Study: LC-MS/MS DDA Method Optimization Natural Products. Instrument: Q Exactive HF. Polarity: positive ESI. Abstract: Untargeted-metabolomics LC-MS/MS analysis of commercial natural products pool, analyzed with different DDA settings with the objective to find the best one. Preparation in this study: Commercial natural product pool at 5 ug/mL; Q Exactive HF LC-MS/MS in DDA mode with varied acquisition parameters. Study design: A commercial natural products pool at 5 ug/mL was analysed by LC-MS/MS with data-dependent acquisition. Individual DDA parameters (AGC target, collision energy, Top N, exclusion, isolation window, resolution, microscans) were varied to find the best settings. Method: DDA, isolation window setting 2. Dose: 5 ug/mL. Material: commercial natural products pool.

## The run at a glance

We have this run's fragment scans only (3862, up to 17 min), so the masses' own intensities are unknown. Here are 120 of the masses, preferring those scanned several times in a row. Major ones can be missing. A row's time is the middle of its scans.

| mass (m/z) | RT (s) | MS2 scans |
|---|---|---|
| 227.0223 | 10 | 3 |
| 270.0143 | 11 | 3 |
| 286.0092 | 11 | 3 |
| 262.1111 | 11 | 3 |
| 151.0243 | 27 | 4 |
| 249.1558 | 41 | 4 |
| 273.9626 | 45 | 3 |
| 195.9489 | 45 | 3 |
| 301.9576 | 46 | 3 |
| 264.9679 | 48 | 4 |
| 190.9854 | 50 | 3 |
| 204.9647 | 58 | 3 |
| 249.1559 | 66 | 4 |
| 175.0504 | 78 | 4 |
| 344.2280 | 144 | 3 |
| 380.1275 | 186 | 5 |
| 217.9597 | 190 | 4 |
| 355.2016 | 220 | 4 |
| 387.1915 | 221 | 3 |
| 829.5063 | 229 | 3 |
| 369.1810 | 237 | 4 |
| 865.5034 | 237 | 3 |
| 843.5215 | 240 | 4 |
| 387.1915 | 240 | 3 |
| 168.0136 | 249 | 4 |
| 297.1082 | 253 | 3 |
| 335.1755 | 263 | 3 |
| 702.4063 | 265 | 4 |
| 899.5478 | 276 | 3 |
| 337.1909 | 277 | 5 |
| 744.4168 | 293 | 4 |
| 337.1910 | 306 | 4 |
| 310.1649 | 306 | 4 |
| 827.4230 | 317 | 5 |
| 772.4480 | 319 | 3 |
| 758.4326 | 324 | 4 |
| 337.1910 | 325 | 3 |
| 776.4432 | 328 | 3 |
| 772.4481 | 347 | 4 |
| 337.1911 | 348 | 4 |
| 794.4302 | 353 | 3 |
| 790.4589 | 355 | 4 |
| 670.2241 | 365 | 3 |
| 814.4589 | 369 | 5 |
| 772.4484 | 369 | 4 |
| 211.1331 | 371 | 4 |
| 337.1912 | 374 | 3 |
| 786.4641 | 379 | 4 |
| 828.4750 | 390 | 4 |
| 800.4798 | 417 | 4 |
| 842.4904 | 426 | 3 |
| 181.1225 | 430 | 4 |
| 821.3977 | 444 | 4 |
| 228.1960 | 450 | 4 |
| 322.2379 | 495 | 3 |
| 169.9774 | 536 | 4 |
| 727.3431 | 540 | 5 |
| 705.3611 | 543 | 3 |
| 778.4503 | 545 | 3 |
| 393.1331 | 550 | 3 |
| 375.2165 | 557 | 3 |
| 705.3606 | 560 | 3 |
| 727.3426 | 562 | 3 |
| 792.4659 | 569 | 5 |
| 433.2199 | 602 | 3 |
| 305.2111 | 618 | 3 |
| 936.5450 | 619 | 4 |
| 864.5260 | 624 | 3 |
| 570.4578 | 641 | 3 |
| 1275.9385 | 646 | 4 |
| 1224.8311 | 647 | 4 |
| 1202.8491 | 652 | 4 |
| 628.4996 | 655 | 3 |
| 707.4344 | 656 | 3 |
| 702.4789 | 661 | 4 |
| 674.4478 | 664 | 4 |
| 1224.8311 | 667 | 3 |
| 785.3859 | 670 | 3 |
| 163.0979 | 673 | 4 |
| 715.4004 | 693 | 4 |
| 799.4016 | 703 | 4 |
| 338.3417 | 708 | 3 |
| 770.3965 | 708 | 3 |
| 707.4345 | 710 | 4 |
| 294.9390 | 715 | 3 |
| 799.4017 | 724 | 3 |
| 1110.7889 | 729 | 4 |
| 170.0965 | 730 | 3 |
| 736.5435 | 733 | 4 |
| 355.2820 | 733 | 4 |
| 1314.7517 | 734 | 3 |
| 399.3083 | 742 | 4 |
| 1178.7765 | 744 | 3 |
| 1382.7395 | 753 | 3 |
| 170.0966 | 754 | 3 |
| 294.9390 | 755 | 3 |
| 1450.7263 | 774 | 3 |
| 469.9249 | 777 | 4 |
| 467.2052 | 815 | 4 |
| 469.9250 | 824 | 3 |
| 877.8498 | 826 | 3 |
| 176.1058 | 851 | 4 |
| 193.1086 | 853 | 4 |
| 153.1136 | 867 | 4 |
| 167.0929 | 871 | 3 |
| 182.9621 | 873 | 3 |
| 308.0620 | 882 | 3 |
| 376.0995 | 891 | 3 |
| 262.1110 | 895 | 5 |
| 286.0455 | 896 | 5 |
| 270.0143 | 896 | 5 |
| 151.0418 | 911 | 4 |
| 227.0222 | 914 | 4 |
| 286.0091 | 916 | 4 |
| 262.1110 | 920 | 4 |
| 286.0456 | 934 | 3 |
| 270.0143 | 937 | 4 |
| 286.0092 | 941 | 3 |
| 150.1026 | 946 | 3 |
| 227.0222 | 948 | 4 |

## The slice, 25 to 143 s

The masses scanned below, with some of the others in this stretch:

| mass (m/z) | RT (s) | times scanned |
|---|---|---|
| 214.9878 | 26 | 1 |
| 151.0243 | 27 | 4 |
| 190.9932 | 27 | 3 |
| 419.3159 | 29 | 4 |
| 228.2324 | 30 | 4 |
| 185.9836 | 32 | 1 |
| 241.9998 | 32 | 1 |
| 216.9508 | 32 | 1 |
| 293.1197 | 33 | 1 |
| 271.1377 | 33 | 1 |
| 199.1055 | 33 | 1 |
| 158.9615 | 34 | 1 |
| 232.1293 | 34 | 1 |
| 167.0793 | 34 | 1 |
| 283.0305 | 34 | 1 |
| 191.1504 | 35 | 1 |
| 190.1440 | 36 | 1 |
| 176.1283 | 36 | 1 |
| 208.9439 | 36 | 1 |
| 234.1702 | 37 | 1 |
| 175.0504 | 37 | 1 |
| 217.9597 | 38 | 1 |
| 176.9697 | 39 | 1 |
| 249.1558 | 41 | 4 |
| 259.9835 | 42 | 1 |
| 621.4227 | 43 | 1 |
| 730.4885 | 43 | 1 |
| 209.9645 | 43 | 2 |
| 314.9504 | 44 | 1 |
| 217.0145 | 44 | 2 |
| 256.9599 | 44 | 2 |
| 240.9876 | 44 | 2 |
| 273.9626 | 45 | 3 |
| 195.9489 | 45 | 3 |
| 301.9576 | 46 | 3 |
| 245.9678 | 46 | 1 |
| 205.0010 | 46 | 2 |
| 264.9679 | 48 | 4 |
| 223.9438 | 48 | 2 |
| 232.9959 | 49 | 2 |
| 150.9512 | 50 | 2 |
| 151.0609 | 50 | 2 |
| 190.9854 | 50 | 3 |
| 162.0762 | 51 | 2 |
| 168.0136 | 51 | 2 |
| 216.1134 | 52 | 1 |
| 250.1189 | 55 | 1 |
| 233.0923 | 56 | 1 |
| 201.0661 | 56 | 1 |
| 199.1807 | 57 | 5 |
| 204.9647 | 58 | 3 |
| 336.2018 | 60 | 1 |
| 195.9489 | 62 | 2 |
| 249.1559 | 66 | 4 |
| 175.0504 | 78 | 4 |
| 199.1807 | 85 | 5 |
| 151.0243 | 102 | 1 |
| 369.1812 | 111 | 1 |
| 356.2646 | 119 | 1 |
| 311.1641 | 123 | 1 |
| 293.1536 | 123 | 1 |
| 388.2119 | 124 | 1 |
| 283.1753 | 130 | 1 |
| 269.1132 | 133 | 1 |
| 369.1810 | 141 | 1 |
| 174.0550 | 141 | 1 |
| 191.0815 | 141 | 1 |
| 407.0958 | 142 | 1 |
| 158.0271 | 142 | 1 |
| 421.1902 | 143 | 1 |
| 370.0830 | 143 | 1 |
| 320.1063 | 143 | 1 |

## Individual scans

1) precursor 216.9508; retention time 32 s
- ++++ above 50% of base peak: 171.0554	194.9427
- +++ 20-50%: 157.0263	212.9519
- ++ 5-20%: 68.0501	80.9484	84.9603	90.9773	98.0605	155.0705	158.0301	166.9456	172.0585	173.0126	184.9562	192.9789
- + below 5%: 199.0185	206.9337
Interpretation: Formula: undetermined. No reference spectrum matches.

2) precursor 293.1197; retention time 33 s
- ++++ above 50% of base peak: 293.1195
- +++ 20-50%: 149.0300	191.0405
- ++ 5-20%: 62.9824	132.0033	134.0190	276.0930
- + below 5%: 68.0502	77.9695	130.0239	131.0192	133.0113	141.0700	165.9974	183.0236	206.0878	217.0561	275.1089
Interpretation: Mass differences fit NH3 to 276.0930. By mass alone: 141.0700 C11H9+. Formula candidates: C11H22ClN4OS+, score 0.11. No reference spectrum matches.

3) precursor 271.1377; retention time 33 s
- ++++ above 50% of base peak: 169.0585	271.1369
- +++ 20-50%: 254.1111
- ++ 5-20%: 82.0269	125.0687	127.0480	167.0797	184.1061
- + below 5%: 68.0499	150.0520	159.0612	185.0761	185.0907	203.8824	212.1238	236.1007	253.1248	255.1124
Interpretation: Mass differences fit NH3 to 254.1111. Likely Negamycin, CN(CC(=O)O)NC(=O)CC(N)CC(O)CN (C9H20N4O4, [M+Na]+).
Chance of each structure for C9H20N4O4 [M+Na]+: Negamycin, CN(CC(=O)O)NC(=O)CC(N)CC(O)CN, p=0.76; none of these, p=0.24

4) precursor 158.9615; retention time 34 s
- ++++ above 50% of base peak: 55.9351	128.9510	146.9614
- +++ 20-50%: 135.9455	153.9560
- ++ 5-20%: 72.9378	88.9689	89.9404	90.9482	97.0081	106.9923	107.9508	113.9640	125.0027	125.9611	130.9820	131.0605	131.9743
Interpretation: Likely salt cluster ion.

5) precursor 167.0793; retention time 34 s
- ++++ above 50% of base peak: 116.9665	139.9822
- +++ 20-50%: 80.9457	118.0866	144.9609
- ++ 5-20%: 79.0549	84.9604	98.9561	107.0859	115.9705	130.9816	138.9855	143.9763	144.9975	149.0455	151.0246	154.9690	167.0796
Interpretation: By mass alone: 118.0866 C5H12NO2+. Formula: undetermined. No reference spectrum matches.

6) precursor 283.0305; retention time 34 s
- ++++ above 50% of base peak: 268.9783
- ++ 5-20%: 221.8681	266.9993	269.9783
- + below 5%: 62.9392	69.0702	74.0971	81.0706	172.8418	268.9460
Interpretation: Likely inorganic or metal-containing ion. A better scan would help confirm this.

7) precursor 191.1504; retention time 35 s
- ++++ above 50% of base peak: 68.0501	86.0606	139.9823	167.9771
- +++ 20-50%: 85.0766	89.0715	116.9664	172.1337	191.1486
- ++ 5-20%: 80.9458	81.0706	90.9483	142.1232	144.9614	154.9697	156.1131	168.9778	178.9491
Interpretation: Composition C7H19N4O2+; not identified further.

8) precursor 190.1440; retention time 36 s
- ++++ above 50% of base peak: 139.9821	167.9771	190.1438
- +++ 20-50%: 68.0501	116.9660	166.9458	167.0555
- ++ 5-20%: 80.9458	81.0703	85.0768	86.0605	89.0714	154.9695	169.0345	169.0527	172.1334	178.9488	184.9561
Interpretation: Mass differences fit H2O to 172.1334. Ion formula probably C9H20NO3+. Some main peaks are unassigned, so the spectrum may be mixed.

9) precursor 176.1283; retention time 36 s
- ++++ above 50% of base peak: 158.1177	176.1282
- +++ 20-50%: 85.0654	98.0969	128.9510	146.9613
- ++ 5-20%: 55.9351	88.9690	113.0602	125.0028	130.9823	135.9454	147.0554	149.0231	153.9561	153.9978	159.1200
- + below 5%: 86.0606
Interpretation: Mass differences fit H2O to 158.1177, C3H9NO2 to 85.0654. Ion C8H18NO3+, likely [M+H]+ of C8H17NO3; structure open.
Chance of each structure for C8H17NO3 [M+H]+: Desosamine, CC(O)CC(C(O)C=O)N(C)C, p=0.13; none of these, p=0.87

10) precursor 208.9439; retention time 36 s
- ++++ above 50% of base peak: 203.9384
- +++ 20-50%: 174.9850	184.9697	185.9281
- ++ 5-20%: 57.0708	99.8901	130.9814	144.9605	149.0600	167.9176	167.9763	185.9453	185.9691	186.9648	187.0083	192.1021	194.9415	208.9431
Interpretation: Likely inorganic or metal-containing ion.

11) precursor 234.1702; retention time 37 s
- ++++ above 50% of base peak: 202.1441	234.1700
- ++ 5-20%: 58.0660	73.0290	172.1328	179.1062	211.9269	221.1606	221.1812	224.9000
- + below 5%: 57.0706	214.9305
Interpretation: Mass differences fit CH4O to 202.1441. Ion formula probably C11H24NO4+. The call may need more than this one scan.

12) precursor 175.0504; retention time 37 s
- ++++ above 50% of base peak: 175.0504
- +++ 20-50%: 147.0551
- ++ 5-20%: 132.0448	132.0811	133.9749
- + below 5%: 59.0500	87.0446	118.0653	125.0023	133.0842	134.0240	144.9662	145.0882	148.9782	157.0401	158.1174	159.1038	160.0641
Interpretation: Mass differences fit H2O to 157.0401, CO to 147.0551, HNCO to 132.0448. Tentatively Toluene diisocyanate, Cc1ccc(N=C=O)cc1N=C=O or a related isomer (C9H6N2O2, [M+H]+).
Chance of each structure for C9H6N2O2 [M+H]+: Toluene diisocyanate, Cc1ccc(N=C=O)cc1N=C=O, p=0.35; toluene 2,6-diisocyanate, Cc1c(N=C=O)cccc1N=C=O, p=0.16; none of these, p=0.49

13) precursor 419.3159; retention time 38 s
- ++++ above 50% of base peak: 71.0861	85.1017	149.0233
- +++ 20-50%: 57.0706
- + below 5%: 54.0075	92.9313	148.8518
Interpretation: Ion C26H43O4+, likely [M+H]+ of C26H42O4; structure open.

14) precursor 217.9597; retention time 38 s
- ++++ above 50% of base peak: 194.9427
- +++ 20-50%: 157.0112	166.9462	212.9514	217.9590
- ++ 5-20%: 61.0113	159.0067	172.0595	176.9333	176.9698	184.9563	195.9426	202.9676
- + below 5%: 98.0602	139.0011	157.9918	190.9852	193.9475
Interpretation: Likely inorganic or metal-containing ion.

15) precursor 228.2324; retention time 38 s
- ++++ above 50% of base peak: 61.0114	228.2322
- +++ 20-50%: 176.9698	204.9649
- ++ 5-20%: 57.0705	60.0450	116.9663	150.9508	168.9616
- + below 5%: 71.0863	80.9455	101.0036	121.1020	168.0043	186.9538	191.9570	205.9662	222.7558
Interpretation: Ion formula probably C14H30NO+. A better scan would help confirm this. Some main peaks are unassigned, so the spectrum may be mixed.

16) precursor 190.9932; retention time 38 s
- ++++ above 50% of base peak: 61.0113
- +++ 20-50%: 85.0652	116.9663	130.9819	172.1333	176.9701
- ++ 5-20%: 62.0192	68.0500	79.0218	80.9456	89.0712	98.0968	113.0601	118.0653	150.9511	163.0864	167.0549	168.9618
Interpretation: Likely inorganic or metal-containing ion. A better scan would help confirm this.

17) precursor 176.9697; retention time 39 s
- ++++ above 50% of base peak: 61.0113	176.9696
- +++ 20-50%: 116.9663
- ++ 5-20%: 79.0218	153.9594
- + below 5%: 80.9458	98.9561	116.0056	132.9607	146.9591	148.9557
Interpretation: Likely inorganic or metal-containing ion.

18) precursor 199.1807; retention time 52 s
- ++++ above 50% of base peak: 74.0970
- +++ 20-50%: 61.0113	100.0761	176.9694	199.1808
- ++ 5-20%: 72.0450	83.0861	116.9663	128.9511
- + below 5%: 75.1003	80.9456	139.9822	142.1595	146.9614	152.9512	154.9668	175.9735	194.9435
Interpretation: Ion C11H23N2O+, likely [M+H]+ of C11H22N2O; structure open. A better scan would help confirm this.
Chance of each structure for C11H22N2O [M+H]+: 3-cyclohexyl-1,1-diethylurea, CCN(CC)C(=O)NC1CCCCC1, p=0.16; none of these, p=0.84

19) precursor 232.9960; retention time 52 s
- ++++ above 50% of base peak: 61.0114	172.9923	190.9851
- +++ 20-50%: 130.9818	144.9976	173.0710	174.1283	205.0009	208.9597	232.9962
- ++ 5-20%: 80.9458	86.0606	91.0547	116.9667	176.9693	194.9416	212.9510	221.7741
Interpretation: Likely inorganic or metal-containing ion. A better scan would help confirm this.

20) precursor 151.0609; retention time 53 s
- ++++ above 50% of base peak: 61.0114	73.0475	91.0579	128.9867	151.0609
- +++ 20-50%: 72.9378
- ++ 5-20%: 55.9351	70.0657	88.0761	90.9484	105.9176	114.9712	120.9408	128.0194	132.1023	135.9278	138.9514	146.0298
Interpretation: By mass alone: 88.0761 C4H10NO+. Formula: undetermined. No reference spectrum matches.

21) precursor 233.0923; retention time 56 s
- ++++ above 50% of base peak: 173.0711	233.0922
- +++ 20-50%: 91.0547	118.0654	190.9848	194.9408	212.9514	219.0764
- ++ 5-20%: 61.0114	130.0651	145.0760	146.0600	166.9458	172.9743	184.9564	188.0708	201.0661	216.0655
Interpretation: Composition C12H13N2O3+; not identified further. Class: Carboxylic acids and derivatives.

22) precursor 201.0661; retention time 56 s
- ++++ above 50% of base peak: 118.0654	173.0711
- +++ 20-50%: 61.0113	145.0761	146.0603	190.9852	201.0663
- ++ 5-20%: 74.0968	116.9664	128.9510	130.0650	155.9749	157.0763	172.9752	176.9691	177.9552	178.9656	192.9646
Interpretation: Composition C11H9N2O2+; not identified further.

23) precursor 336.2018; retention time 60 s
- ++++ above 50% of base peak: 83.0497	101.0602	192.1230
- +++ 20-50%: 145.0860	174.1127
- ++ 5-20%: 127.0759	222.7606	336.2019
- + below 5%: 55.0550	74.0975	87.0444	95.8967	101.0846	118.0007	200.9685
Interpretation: Ion formula probably C15H30NO7+.

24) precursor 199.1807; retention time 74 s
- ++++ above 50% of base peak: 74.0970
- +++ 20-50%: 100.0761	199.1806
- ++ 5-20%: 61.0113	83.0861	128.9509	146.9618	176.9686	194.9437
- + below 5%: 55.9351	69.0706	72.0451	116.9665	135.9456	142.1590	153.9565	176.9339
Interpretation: Ion C11H23N2O+, likely [M+H]+ of C11H22N2O; structure open.
Chance of each structure for C11H22N2O [M+H]+: 3-cyclohexyl-1,1-diethylurea, CCN(CC)C(=O)NC1CCCCC1, p=0.45; none of these, p=0.55

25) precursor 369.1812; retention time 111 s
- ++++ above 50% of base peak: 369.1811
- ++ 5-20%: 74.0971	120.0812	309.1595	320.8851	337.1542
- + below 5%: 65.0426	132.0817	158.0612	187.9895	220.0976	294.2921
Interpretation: Composition C21H25N2O4+; not identified further.
Chance of each structure for C21H24N2O4 [M+H]+: CCC1CC2C(=O)C(C(=O)OC)C3Nc4ccccc4C34CC(=O)N(C1)C24, p=0.09; Cc1cccc(C)c1NC(=O)C(c1ccc2c(c1)OCO2)N1CCOCC1, p=0.04; none of these, p=0.87

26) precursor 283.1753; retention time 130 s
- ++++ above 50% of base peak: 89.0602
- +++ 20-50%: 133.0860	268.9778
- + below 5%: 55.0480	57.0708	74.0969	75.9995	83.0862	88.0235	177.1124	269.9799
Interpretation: Hexaethylene glycol, OCCOCCOCCOCCOCCOCCO; C12H26O7, [M+H]+. No standard was run.
Chance of each structure for C12H26O7 [M+H]+: Hexaethylene glycol, OCCOCCOCCOCCOCCOCCO, p=0.91; none of these, p=0.09

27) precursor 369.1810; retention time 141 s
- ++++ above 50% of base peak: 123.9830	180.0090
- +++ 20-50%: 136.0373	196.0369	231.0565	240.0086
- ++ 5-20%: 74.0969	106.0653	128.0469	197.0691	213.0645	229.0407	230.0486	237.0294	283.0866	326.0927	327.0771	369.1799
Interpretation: Ion C21H25N2O4+, likely [M+H]+ of C21H24N2O4; structure open. Some main peaks are unassigned, so the spectrum may be mixed.

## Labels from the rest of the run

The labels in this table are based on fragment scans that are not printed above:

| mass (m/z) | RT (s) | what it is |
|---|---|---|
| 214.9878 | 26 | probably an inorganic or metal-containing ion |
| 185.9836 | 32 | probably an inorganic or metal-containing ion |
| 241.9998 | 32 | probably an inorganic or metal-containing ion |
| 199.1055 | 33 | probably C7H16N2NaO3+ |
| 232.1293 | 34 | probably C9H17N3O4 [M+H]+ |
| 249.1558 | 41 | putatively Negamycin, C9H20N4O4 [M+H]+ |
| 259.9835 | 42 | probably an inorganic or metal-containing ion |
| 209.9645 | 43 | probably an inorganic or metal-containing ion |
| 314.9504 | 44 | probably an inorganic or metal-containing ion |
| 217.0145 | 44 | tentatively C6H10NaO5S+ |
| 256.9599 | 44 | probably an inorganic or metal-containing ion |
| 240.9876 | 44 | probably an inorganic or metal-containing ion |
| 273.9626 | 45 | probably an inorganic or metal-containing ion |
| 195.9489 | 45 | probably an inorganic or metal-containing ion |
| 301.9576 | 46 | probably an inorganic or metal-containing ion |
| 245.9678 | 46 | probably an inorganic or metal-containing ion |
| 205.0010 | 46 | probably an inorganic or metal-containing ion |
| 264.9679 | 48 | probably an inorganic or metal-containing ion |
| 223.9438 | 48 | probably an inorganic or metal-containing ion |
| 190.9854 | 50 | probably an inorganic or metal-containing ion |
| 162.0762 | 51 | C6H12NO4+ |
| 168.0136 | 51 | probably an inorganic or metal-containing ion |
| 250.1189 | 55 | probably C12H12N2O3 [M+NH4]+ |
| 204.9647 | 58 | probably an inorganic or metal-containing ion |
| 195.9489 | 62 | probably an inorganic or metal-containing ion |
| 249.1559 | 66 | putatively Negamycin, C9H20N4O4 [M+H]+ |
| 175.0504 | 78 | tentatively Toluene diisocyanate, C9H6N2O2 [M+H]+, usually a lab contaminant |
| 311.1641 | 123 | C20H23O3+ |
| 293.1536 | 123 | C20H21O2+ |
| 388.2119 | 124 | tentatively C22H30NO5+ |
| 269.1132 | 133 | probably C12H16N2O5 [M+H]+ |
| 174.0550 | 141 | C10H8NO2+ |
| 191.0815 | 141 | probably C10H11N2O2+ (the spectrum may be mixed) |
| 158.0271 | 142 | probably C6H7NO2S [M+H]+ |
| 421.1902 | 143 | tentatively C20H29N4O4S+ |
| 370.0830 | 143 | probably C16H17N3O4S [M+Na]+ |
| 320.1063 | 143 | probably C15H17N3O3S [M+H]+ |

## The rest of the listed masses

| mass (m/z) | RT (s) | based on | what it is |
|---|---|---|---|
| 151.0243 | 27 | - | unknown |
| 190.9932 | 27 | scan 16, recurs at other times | probably an inorganic or metal-containing ion (perhaps background, or a peak's tail) |
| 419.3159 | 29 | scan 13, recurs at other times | probably C26H42O4 [M+H]+ (perhaps background, or a peak's tail) |
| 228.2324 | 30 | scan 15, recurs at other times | tentatively C14H30NO+ (the spectrum may be mixed) (perhaps background, or a peak's tail) |
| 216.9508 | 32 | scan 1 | unknown |
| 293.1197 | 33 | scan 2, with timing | probably [M+2Na-H]+ of the molecule that gives 271.1377 (likely Negamycin) |
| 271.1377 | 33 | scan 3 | likely Negamycin, C9H20N4O4 [M+Na]+ |
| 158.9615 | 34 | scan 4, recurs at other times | probably a salt cluster ion (perhaps background, or a peak's tail) |
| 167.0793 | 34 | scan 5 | unknown |
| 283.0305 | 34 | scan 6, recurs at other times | probably an inorganic or metal-containing ion (perhaps background, or a peak's tail) |
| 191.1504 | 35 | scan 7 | probably C7H19N4O2+ |
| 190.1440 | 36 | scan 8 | tentatively C9H20NO3+ (the spectrum may be mixed) |
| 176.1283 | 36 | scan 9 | probably C8H17NO3 [M+H]+ |
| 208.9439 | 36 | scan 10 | probably an inorganic or metal-containing ion |
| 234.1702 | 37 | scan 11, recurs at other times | tentatively C11H24NO4+ (perhaps background, or a peak's tail) |
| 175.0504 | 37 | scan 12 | tentatively Toluene diisocyanate or an isomer, C9H6N2O2 [M+H]+, usually a lab contaminant |
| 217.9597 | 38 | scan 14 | probably an inorganic or metal-containing ion |
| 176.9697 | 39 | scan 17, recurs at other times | probably an inorganic or metal-containing ion (perhaps background, or a peak's tail) |
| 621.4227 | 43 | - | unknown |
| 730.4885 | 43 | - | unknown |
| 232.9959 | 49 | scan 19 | probably an inorganic or metal-containing ion |
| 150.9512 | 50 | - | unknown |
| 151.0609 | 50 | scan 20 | unknown |
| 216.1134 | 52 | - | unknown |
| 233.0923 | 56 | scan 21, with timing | probably [M+H]+ of the molecule that gives 250.1189 (C12H12N2O3) |
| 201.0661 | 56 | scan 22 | C11H9N2O2+ |
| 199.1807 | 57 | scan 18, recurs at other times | probably C11H22N2O [M+H]+ (perhaps background, or a peak's tail) |
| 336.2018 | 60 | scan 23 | tentatively C15H30NO7+ |
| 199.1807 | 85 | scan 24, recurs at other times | probably C11H22N2O [M+H]+ (perhaps background, or a peak's tail) |
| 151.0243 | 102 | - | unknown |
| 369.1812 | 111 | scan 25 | C21H25N2O4+ |
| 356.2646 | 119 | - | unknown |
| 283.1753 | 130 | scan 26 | Hexaethylene glycol, C12H26O7 [M+H]+, usually a lab contaminant |
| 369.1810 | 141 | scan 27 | probably C21H24N2O4 [M+H]+ (the spectrum may be mixed) |
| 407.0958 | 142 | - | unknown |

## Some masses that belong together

- At 33 s, 2 masses probably come from one molecule, likely Negamycin (C9H20N4O4): 271.1377 [M+Na]+ and 293.1197 [M+2Na-H]+.
- At 55 s, 2 masses probably come from one molecule, C12H12N2O3: 250.1189 [M+NH4]+ and 233.0923 [M+H]+.